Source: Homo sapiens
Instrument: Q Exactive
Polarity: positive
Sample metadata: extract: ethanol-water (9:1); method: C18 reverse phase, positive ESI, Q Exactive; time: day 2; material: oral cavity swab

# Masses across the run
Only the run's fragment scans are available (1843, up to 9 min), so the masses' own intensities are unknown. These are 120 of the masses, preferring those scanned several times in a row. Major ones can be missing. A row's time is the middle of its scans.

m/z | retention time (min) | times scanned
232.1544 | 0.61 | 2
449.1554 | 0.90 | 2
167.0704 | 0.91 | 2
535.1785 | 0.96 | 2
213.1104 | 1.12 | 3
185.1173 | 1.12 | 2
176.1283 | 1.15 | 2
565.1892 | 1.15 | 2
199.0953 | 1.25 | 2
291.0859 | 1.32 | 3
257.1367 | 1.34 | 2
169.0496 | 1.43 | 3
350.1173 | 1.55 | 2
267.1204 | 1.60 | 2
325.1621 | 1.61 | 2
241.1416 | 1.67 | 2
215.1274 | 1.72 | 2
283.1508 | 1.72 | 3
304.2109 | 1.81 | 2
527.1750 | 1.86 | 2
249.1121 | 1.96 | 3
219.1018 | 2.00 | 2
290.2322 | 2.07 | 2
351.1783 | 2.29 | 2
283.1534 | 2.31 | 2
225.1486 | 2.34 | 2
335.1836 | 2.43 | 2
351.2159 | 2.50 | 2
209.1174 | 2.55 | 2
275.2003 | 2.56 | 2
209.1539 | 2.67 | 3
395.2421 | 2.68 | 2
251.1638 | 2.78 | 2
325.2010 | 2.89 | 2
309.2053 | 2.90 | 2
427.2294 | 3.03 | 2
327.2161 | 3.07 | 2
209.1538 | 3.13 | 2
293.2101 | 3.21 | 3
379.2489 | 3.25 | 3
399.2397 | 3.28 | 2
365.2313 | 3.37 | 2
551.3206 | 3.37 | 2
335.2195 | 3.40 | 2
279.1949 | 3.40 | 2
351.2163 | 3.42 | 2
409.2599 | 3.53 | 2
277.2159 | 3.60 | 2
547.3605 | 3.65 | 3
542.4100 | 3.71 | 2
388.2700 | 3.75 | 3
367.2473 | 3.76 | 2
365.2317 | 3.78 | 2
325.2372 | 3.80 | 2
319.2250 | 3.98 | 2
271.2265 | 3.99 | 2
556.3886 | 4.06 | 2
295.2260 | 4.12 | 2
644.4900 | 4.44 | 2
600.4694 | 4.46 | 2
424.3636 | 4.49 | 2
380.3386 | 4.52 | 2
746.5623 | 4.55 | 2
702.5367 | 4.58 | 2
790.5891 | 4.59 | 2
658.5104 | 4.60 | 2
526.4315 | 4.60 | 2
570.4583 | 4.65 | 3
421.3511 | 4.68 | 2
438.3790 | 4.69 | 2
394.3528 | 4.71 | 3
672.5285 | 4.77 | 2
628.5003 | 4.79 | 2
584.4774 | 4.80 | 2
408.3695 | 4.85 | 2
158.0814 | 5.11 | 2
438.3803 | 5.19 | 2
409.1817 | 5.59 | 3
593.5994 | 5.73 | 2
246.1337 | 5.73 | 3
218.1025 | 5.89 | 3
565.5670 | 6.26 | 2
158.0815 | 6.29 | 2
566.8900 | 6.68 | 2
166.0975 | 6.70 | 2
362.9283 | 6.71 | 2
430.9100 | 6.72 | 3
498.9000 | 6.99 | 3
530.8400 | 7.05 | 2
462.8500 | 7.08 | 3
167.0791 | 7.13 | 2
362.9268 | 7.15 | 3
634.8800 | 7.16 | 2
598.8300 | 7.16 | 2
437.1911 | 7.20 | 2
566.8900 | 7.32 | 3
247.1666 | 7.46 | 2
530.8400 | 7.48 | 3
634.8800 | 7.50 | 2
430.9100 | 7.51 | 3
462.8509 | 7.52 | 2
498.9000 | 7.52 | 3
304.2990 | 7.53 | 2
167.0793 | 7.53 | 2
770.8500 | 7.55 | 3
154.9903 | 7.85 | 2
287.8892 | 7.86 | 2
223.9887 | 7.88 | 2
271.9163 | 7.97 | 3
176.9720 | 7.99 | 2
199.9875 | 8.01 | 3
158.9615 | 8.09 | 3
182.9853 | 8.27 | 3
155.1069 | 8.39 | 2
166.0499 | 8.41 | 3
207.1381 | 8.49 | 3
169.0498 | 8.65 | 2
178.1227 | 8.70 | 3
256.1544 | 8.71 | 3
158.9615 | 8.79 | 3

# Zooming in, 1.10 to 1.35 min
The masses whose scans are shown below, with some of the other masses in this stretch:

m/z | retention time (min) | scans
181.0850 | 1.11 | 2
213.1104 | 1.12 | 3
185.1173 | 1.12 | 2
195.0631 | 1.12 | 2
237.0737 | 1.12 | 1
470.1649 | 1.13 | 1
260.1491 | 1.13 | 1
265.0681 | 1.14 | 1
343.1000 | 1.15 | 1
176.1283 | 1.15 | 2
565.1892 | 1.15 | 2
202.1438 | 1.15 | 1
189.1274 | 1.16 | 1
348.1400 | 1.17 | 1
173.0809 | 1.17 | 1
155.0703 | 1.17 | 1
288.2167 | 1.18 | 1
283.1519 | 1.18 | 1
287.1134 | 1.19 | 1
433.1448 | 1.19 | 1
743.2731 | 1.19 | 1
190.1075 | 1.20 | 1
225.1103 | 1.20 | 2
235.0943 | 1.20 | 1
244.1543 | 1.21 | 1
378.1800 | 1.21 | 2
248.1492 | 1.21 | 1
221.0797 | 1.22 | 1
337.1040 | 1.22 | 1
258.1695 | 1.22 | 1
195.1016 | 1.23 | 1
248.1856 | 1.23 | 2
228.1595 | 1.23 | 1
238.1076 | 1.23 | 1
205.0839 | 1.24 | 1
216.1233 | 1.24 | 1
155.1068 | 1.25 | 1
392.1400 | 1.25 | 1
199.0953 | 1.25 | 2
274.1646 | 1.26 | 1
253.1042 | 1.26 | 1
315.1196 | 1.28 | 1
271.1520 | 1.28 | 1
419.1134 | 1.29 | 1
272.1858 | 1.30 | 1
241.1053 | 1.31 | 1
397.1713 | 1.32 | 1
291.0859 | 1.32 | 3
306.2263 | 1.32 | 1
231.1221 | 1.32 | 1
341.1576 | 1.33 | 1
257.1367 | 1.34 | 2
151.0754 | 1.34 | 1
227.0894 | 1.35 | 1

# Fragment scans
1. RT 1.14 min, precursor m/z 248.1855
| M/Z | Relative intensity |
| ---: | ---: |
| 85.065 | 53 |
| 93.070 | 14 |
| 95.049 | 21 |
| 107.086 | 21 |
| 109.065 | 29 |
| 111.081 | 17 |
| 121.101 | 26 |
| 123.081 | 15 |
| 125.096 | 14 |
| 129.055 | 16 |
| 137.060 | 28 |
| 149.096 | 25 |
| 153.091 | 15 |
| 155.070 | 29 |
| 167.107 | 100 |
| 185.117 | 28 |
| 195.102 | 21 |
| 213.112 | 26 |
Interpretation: Ion C12H26NO4+, likely [M+NH4]+ of C12H22O4; structure open.
Annotated peaks:
  85.065 C5H9O+
  93.070 C7H9+
  95.049 C6H7O+
  107.086 C8H11+
  109.065 C7H9O+
  111.081 C7H11O+
  121.101 C9H13+
  125.096 C8H13O+
  129.055 C6H9O3+
  149.096 C10H13O+
  153.091 C9H13O2+
  167.107 C10H15O2+
  185.117 C10H17O3+

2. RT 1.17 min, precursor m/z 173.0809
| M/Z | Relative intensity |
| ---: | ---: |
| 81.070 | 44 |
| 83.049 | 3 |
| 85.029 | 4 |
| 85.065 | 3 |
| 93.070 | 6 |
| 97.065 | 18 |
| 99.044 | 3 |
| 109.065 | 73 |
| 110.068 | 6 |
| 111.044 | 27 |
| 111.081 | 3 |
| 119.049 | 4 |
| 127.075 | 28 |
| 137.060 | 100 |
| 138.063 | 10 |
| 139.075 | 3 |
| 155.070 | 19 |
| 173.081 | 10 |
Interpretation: The ion is C8H13O4+.
Annotated peaks:
  81.070 C6H9+ loss of C2H4O4
  93.070 C7H9+ loss of CH4O4
  97.065 C6H9O+ loss of C2H4O3
  109.065 C7H9O+ loss of CH2O2 + H2O
  111.044 C6H7O2+ loss of C2H6O2
  127.075 C7H11O2+ loss of CH2O2
  137.060 C8H9O2+ loss of 2 H2O
  155.070 C8H11O3+ loss of H2O
  173.081 C8H13O4+ (precursor)

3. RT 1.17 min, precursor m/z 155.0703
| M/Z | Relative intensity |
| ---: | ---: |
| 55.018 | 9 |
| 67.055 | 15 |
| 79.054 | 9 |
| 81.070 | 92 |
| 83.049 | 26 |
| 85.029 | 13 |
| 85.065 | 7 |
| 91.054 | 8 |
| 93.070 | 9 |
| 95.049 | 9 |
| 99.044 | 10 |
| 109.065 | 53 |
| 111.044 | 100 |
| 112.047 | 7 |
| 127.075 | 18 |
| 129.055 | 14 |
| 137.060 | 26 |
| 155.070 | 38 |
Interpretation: The ion is C8H11O3+.
Annotated peaks:
  55.018 C3H3O+
  67.055 C5H7+ loss of C3H4O3
  79.054 C6H7+ loss of C2H4O3
  81.070 C6H9+ loss of C2H2O3
  83.049 C5H7O+ loss of C3H4O2
  85.029 C4H5O2+ loss of C4H6O
  85.065 C5H9O+ loss of C3H2O2
  91.054 C7H7+ loss of CH2O2 + H2O
  93.070 C7H9+ loss of CH2O3
  95.049 C6H7O+ loss of C2H4O2
  99.044 C5H7O2+ loss of C3H4O
  109.065 C7H9O+ loss of CH2O2
  111.044 C6H7O2+ loss of C2H4O
  127.075 C7H11O2+ loss of CO
  129.055 C6H9O3+ loss of C2H2
  137.060 C8H9O2+ loss of H2O
  155.070 C8H11O3+ (precursor)

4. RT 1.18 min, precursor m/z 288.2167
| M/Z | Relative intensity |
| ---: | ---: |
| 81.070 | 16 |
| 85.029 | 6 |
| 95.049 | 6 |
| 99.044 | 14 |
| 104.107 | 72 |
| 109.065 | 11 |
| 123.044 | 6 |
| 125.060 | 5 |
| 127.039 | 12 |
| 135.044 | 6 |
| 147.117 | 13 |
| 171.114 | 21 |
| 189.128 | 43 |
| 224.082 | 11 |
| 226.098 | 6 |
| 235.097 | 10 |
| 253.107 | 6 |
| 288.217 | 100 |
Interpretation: Ion formula probably C15H30NO4+. This scan alone may not settle the call.
Annotated peaks:
  81.070 C6H9+
  85.029 C4H5O2+
  95.049 C6H7O+
  99.044 C5H7O2+
  104.107 C5H14NO+
  109.065 C7H9O+
  123.044 C7H7O2+
  125.060 C7H9O2+
  127.039 C6H7O3+
  135.044 C8H7O2+
  147.117 C11H15+
  189.128 C13H17O+
  288.217 C15H30NO4+ (precursor)

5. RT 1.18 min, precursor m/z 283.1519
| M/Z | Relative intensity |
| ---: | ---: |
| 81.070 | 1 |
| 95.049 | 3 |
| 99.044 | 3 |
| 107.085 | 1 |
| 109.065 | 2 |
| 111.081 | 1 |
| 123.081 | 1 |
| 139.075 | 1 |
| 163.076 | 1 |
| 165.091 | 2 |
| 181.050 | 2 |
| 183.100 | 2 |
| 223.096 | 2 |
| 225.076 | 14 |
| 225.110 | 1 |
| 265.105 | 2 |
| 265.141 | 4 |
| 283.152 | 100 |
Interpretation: The ion is C13H24NaO5+. This scan alone may not settle the call.

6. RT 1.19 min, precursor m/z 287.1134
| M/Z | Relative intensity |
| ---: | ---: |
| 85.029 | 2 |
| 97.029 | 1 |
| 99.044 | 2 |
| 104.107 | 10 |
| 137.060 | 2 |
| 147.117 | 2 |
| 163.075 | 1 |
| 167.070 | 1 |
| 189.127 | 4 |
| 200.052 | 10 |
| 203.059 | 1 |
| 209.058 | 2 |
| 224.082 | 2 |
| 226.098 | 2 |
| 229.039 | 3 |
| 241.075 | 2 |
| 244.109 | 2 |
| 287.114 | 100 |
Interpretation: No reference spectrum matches. Formula: undetermined. Losses from the precursor: HNCO to 244.109. Fragments with one fitting formula: 104.107 C5H14NO+, 97.029 C5H5O2+, 85.029 C4H5O2+.

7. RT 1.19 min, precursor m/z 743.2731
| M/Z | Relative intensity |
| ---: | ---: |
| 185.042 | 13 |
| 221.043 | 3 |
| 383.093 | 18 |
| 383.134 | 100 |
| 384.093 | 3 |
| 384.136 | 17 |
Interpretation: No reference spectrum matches. Tentative formulas, best first: C32H48NaO18+ 0.66. Top candidate: [M+Na]+ of C32H48O18. Assuming C32H48NaO18+: assigned product ions: 383.134 C18H23O9+, 383.093 C24H15O5+, 185.042 C6H10NaO5+.

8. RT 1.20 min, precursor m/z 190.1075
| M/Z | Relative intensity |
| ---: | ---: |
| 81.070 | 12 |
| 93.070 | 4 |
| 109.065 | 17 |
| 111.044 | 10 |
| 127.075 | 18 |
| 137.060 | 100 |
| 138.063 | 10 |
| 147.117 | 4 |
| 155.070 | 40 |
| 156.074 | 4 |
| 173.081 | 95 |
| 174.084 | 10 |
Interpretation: The ion is C8H16NO4+.
Annotated peaks:
  81.070 C6H9+
  93.070 C7H9+
  109.065 C7H9O+
  111.044 C6H7O2+
  127.075 C7H11O2+ loss of CH5NO2
  137.060 C8H9O2+ loss of 2 H2O + NH3
  155.070 C8H11O3+ loss of H2O + NH3
  173.081 C8H13O4+ loss of NH3

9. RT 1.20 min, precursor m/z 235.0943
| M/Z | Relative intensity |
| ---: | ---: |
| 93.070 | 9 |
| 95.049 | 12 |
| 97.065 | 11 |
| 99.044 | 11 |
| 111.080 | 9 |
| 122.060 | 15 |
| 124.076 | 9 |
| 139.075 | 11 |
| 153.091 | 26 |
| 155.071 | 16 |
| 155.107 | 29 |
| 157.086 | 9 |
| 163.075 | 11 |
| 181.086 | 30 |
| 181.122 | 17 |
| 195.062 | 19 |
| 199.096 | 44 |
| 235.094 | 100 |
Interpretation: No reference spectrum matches. Formula: undetermined. Fragments with one fitting formula: 157.086 C8H13O3+, 155.107 C9H15O2+, 155.071 C8H11O3+, 97.065 C6H9O+, 93.070 C7H9+.

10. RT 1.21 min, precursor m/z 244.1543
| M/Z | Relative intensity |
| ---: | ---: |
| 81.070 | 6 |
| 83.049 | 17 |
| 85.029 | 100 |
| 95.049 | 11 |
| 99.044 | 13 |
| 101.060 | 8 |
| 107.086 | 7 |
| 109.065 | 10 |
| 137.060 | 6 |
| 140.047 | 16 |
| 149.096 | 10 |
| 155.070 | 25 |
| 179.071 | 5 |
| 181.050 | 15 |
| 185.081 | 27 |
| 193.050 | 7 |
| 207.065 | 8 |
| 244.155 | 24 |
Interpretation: Level 3: CAR 5:1 | C12H21NO4 | [M+H]+.
Annotated peaks:
  81.070 C6H9+
  83.049 C5H7O+
  85.029 C4H5O2+
  95.049 C6H7O+
  99.044 C5H7O2+
  101.060 C5H9O2+
  107.086 C8H11+
  109.065 C7H9O+
  140.047 C7H8O3+•
  149.096 C10H13O+
  155.070 C8H11O3+ loss of C4H11NO
  185.081 C9H13O4+ loss of C3H9N
  244.155 C12H22NO4+ (precursor)

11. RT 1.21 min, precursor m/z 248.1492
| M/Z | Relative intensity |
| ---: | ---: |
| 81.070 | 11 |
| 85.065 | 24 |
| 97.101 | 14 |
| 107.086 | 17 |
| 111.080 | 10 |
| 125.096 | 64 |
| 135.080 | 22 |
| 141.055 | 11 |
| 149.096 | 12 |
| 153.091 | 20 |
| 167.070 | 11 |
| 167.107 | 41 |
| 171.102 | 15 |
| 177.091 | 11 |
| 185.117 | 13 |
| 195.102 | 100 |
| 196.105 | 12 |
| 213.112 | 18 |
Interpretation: The ion is C11H22NO5+.
Annotated peaks:
  81.070 C6H9+
  85.065 C5H9O+
  97.101 C7H13+
  107.086 C8H11+
  111.080 C7H11O+
  125.096 C8H13O+
  135.080 C9H11O+
  149.096 C10H13O+
  153.091 C9H13O2+
  167.070 C9H11O3+
  167.107 C10H15O2+
  171.102 C9H15O3+ loss of C2H7NO2
  177.091 C11H13O2+
  185.117 C10H17O3+ loss of CH5NO2
  195.102 C11H15O3+ loss of 2 H2O + NH3
  213.112 C11H17O4+ loss of H2O + NH3

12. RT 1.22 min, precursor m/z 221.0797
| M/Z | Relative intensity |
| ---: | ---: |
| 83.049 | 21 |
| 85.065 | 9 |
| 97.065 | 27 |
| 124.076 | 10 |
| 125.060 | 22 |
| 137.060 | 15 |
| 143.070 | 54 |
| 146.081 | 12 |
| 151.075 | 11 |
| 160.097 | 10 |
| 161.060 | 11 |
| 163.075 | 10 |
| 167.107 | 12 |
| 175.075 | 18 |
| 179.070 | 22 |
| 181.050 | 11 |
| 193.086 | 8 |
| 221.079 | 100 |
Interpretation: Ion formula probably C10H14NaO4+.
Structure candidates for C10H14O4 [M+Na]+, most likely first:
  10% 3,4-diacetylhexane-2,5-dione, CC(=O)C(C(C)=O)C(C(C)=O)C(C)=O
  90% none of these
Annotated peaks:
  83.049 C5H7O+
  85.065 C5H9O+
  97.065 C6H9O+
  125.060 C7H9O2+ loss of C3H5NaO2
  137.060 C8H9O2+ loss of C2H5NaO2
  143.070 C7H11O3+ loss of C3H3NaO
  151.075 C9H11O2+ loss of CH3NaO2
  161.060 C10H9O2+
  163.075 C10H11O2+
  179.070 C10H11O3+
  221.079 C10H14NaO4+ (precursor)

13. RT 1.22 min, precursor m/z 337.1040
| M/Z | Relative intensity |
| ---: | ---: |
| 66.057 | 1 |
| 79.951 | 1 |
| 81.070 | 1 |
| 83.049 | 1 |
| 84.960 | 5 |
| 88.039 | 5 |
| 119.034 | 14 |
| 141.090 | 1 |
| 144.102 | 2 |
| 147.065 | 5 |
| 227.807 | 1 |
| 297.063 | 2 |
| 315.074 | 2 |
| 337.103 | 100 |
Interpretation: Ion formula probably C18H18NaO5+. This scan alone may not settle the call.
Annotated peaks:
  81.070 C6H9+
  83.049 C5H7O+
  119.034 C4H7O4+
  147.065 C6H11O4+
  337.103 C18H18NaO5+ (precursor)

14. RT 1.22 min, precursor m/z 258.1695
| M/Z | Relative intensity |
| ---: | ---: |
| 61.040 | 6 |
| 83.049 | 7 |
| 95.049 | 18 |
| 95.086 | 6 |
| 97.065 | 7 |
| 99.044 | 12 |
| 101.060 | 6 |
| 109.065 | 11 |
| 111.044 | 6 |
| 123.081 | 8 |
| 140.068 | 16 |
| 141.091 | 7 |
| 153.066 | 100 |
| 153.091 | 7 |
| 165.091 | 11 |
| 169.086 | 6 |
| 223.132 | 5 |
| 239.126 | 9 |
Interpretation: Ion formula probably C13H24NO4+. This scan alone may not settle the call.

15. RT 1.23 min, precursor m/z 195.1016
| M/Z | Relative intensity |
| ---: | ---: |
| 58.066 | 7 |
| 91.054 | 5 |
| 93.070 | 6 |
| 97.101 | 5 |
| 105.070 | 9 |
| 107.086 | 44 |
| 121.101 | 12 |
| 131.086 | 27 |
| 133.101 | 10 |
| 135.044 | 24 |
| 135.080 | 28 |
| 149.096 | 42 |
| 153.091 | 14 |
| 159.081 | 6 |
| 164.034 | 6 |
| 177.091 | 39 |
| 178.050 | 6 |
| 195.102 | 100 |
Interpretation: Ion C11H15O3+, likely [M+H]+ of C11H14O3; structure open.
Annotated peaks:
  91.054 C7H7+
  93.070 C7H9+
  97.101 C7H13+ loss of C4H2O3
  105.070 C8H9+ loss of C3H6O3
  107.086 C8H11+ loss of C3H4O3
  121.101 C9H13+ loss of C2H2O3
  131.086 C10H11+ loss of CH2O2 + H2O
  133.101 C10H13+ loss of CH2O3
  135.044 C8H7O2+ loss of C3H8O
  135.080 C9H11O+ loss of C2H4O2
  149.096 C10H13O+ loss of CH2O2
  153.091 C9H13O2+ loss of C2H2O
  159.081 C11H11O+ loss of 2 H2O
  177.091 C11H13O2+ loss of H2O
  195.102 C11H15O3+ (precursor)

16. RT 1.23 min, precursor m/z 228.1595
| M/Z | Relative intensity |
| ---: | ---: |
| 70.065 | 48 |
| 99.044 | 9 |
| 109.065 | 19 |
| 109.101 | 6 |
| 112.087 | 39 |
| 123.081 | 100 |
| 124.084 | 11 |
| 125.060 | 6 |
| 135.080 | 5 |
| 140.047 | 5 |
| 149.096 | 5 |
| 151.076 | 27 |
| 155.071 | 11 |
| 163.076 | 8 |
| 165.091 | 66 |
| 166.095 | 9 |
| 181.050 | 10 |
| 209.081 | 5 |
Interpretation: The ion is C12H22NO3+.
Annotated peaks:
  99.044 C5H7O2+
  109.065 C7H9O+
  109.101 C8H13+
  125.060 C7H9O2+
  135.080 C9H11O+
  149.096 C10H13O+
  151.076 C9H11O2+
  155.071 C8H11O3+ loss of C4H11N
  165.091 C10H13O2+

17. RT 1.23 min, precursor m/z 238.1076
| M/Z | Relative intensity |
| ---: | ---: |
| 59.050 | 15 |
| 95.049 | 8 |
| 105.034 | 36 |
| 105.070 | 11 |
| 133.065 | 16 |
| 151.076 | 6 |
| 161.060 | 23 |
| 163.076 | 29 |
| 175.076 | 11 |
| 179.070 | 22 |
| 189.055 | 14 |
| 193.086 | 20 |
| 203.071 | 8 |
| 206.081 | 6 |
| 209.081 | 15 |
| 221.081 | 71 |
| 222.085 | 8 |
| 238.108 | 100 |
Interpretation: Ion C12H16NO4+, likely [M+NH4]+ of C12H12O4; structure open.
Annotated peaks:
  59.050 C3H7O+
  95.049 C6H7O+
  105.034 C7H5O+
  105.070 C8H9+
  133.065 C9H9O+
  151.076 C9H11O2+ loss of C3H5NO2
  161.060 C10H9O2+ loss of C2H7NO2
  163.076 C10H11O2+ loss of C2H5NO2
  175.076 C11H11O2+ loss of CH5NO2
  179.070 C10H11O3+ loss of C2H5NO
  189.055 C11H9O3+
  193.086 C11H13O3+ loss of CH3NO
  203.071 C12H11O3+ loss of H2O + NH3
  206.081 C11H12NO3+ loss of CH4O
  209.081 C11H13O4+ loss of CH3N
  221.081 C12H13O4+ loss of NH3
  238.108 C12H16NO4+ (precursor)

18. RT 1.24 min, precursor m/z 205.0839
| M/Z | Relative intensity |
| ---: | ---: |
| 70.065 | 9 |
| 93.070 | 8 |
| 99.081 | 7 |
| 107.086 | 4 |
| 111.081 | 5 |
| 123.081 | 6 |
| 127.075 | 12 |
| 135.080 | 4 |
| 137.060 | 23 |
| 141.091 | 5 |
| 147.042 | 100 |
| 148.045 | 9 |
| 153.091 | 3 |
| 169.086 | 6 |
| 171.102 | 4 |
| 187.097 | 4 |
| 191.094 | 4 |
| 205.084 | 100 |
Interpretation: Ion formula probably C10H14NaO3+.
Structure candidates for C10H14O3 [M+Na]+, most likely first:
  5% 2,2,6-trimethyl-7,7a-dihydro-3aH-1,3-benzodioxol-4-one, CC1=CC(=O)C2OC(C)(C)OC2C1
  4% 2,2-dimethyl-4,4a,8,8a-tetrahydro-1,3-benzodioxin-5-one, CC1(C)OCC2C(=O)C=CCC2O1
  3% 2,2,3a-trimethyl-4,7a-dihydro-1,3-benzodioxol-5-one, CC1(C)OC2C=CC(=O)CC2(C)O1
  88% none of these
Annotated peaks:
  93.070 C7H9+
  99.081 C6H11O+
  111.081 C7H11O+ loss of C3H3NaO2
  127.075 C7H11O2+ loss of C3H3NaO
  135.080 C9H11O+ loss of CH3NaO2
  137.060 C8H9O2+ loss of C2H5NaO
  141.091 C8H13O2+ loss of C2HNaO
  147.042 C7H8NaO2+ loss of C3H6O
  169.086 C9H13O3+ loss of CHNa
  205.084 C10H14NaO3+ (precursor)

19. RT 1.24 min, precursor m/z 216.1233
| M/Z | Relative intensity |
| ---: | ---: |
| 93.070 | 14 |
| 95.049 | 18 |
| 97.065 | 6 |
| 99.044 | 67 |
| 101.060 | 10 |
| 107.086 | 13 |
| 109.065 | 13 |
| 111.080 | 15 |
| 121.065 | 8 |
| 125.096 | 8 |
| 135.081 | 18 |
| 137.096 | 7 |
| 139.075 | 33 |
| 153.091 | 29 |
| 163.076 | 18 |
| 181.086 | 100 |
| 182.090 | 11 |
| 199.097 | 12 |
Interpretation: Ion C10H18NO4+, likely [M+NH4]+ of C10H14O4; structure open.
Structure candidates for C10H14O4 [M+NH4]+, most likely first:
  23% 1-(2-methyl-5-oxooxolan-2-yl)pentane-1,4-dione, CC(=O)CCC(=O)C1(C)CCC(=O)O1
  3% CC1C2OC3(C)CC(=O)C1CC3(O)O2
  74% none of these
Annotated peaks:
  93.070 C7H9+
  95.049 C6H7O+
  97.065 C6H9O+
  99.044 C5H7O2+
  101.060 C5H9O2+
  107.086 C8H11+
  109.065 C7H9O+
  111.080 C7H11O+
  121.065 C8H9O+
  125.096 C8H13O+ loss of C2H5NO3
  135.081 C9H11O+
  137.096 C9H13O+ loss of CH5NO3
  139.075 C8H11O2+ loss of C2H7NO2
  153.091 C9H13O2+ loss of CH5NO2
  163.076 C10H11O2+ loss of 2 H2O + NH3
  181.086 C10H13O3+ loss of H2O + NH3
  199.097 C10H15O4+ loss of NH3

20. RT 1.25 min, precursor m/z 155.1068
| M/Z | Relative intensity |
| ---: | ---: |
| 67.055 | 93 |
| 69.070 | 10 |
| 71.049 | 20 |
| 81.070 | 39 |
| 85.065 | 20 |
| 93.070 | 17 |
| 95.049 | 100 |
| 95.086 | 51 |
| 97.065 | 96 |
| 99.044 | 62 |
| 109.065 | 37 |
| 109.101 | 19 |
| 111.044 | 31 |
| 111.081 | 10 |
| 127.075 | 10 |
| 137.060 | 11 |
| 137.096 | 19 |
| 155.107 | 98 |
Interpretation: The ion is C9H15O2+.
Annotated peaks:
  67.055 C5H7+ loss of C4H8O2
  69.070 C5H9+ loss of C4H6O2
  71.049 C4H7O+ loss of C5H8O
  81.070 C6H9+ loss of C3H6O2
  85.065 C5H9O+ loss of C4H6O
  93.070 C7H9+ loss of C2H6O2
  95.049 C6H7O+ loss of C3H8O
  95.086 C7H11+ loss of C2H4O2
  97.065 C6H9O+ loss of C3H6O
  99.044 C5H7O2+ loss of C4H8
  109.065 C7H9O+ loss of C2H6O
  109.101 C8H13+ loss of CH2O2
  111.044 C6H7O2+ loss of C3H8
  111.081 C7H11O+ loss of C2H4O
  127.075 C7H11O2+ loss of C2H4
  137.096 C9H13O+ loss of H2O
  155.107 C9H15O2+ (precursor)

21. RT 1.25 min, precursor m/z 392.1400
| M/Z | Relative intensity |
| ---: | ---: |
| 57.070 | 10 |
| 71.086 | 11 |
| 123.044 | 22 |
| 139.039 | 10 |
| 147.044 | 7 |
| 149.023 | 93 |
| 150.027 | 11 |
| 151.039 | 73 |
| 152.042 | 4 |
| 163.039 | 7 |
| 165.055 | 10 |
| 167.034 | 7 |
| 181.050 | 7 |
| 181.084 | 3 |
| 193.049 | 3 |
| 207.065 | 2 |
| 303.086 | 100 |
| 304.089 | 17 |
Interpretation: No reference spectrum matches. Formula: undetermined. Fragments with one fitting formula: 139.039 C7H7O3+, 71.086 C5H11+, 57.070 C4H9+.

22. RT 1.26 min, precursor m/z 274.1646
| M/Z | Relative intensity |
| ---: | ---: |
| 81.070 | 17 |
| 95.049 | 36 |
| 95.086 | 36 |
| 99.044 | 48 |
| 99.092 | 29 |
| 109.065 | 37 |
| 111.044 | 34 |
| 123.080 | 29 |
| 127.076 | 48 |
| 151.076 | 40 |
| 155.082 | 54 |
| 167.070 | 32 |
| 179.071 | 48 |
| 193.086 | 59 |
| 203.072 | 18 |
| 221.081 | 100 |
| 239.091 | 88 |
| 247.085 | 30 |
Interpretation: Ion formula probably C13H24NO5+. This scan alone may not settle the call.
Annotated peaks:
  81.070 C6H9+
  95.049 C6H7O+
  95.086 C7H11+
  99.044 C5H7O2+
  109.065 C7H9O+
  111.044 C6H7O2+
  127.076 C7H11O2+
  179.071 C10H11O3+
  193.086 C11H13O3+

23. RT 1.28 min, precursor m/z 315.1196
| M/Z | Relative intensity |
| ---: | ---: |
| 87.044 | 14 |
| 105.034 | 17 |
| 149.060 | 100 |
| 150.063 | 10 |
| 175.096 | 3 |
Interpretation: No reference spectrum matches. Tentative formulas, best first: C13H19N2O7+ 0.28. Fragments with one fitting formula: 87.044 C4H7O2+.

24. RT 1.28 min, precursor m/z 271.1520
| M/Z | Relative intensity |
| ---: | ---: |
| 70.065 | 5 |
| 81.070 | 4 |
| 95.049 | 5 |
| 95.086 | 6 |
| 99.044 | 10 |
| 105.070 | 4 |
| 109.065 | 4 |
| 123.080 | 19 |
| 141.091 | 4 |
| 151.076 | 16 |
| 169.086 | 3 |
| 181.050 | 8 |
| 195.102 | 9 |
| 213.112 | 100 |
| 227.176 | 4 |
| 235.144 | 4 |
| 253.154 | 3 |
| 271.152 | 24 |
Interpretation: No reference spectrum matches. Formula: undetermined. Fragments with one fitting formula: 95.086 C7H11+.

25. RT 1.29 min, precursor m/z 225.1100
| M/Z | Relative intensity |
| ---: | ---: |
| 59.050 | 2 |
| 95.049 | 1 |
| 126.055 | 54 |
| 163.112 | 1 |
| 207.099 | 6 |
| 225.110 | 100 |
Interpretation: The ion is C10H18NaO4+. This scan alone may not settle the call.

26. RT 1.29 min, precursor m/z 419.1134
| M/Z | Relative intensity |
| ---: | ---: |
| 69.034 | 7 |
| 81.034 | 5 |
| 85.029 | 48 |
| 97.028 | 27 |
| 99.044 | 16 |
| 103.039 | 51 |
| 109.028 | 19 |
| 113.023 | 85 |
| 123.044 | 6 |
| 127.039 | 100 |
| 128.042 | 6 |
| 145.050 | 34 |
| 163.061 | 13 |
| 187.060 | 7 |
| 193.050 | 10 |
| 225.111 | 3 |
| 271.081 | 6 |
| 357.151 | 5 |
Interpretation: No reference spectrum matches. Tentative formulas, best first: C24H19O7+ 0.72; C19H24NaO7S+ 0.09. Assuming C24H19O7+: peaks explained: 193.050 C10H9O4+, 187.060 C8H11O5+, 145.050 C6H9O4+, 127.039 C6H7O3+, 123.044 C7H7O2+, 113.023 C5H5O3+, 109.028 C6H5O2+, 103.039 C4H7O3+, 99.044 C5H7O2+, 97.028 C5H5O2+, 85.029 C4H5O2+, 81.034 C5H5O+, 69.034 C4H5O+.

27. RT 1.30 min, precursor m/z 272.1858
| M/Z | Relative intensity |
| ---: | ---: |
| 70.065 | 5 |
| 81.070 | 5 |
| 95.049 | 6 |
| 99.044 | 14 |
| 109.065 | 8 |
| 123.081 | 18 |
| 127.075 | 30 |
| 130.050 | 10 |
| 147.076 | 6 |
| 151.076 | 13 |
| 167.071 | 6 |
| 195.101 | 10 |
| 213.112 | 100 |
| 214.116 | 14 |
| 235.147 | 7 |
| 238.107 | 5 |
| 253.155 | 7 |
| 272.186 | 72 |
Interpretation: Ion C14H26NO4+, likely [M]+ of C14H26NO4; structure open.
Annotated peaks:
  70.065 C4H8N+
  81.070 C6H9+
  95.049 C6H7O+
  99.044 C5H7O2+
  109.065 C7H9O+
  127.075 C7H11O2+
  130.050 C5H8NO3+
  195.101 C11H15O3+
  213.112 C11H17O4+ loss of C3H9N
  272.186 C14H26NO4+ (precursor)

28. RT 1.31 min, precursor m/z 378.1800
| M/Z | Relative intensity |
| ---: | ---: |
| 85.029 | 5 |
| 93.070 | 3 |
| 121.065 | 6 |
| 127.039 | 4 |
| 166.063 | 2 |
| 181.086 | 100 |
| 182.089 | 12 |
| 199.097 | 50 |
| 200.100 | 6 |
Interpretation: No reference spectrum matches. Formula: undetermined. Fragments with one fitting formula: 121.065 C8H9O+.

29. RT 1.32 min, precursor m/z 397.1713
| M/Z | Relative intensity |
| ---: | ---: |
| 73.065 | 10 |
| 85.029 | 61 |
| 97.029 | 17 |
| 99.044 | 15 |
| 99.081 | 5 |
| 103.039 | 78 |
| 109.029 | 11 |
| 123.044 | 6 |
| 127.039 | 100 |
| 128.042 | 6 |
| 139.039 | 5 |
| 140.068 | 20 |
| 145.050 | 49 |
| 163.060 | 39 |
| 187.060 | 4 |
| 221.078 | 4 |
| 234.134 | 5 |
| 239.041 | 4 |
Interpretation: Ion C16H29O11+, likely [M+H]+ of C16H28O11; structure open. Likely class: Saccharolipids.
Annotated peaks:
  73.065 C4H9O+
  85.029 C4H5O2+
  97.029 C5H5O2+
  99.044 C5H7O2+
  99.081 C6H11O+
  103.039 C4H7O3+
  109.029 C6H5O2+
  123.044 C7H7O2+
  127.039 C6H7O3+
  139.039 C7H7O3+
  145.050 C6H9O4+
  163.060 C6H11O5+

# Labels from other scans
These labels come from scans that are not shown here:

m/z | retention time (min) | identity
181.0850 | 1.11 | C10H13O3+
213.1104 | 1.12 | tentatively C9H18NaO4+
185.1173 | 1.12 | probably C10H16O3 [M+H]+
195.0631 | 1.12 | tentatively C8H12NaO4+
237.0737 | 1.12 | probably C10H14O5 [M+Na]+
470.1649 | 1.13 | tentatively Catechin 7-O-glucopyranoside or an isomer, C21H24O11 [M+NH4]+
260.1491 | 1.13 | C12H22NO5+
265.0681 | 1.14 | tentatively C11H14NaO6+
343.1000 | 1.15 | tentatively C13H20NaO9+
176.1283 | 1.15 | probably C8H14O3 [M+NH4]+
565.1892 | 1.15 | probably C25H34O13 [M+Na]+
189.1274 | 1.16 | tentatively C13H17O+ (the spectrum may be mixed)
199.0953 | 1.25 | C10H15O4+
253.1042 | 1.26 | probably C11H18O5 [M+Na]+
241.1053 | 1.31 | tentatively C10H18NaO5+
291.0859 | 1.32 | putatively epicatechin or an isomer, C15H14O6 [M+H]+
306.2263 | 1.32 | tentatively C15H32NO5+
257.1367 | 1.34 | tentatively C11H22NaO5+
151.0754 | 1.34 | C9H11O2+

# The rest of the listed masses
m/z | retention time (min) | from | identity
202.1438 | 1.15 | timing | probably [M+NH4]+ of the molecule that gives 185.1173 (C10H16O3)
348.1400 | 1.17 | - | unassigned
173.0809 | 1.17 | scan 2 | C8H13O4+
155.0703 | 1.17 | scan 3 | C8H11O3+
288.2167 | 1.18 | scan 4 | tentatively C15H30NO4+
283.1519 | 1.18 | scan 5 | probably C13H24NaO5+
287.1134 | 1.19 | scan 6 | unassigned
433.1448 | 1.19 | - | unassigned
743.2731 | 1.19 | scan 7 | unassigned
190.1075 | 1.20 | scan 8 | C8H16NO4+
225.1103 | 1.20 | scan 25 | probably C10H18NaO4+
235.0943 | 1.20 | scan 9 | unassigned
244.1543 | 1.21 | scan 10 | CAR 5:1, C12H21NO4 [M+H]+
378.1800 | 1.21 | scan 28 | unassigned
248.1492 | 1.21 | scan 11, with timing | probably [M+NH4]+ of the molecule that gives 253.1042 (C11H18O5)
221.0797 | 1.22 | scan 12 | tentatively C10H14NaO4+
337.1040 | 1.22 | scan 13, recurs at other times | tentatively C18H18NaO5+ (perhaps background, or a peak's tail)
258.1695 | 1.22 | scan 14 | tentatively C13H24NO4+
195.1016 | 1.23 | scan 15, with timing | probably [M+H-2H2O]+ of the molecule that gives 253.1042 (C11H18O5)
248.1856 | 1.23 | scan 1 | probably C12H22O4 [M+NH4]+
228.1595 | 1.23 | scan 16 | C12H22NO3+
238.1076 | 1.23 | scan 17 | probably C12H12O4 [M+NH4]+
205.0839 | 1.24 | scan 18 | tentatively C10H14NaO3+
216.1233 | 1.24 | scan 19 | probably C10H14O4 [M+NH4]+
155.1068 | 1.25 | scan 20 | C9H15O2+
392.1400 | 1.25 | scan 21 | unassigned
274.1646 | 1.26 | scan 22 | tentatively C13H24NO5+
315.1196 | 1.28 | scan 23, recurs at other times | unassigned (perhaps background, or a peak's tail)
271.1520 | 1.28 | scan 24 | unassigned
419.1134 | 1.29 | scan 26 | unassigned
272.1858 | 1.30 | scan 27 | probably C14H26NO4 [M]+
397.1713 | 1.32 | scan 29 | probably C16H28O11 [M+H]+
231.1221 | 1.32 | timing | probably [M+H]+ of the molecule that gives 253.1042 (C11H18O5)
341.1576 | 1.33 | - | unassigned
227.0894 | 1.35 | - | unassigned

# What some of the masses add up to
- At 1.12 min, 2 masses probably come from one molecule, C10H16O3: 185.1173 [M+H]+ and 202.1438 [M+NH4]+.
- At 1.26 min, 4 masses probably come from one molecule, C11H18O5: 253.1042 [M+Na]+, 231.1221 [M+H]+, 248.1492 [M+NH4]+ and 195.1016 [M+H-2H2O]+.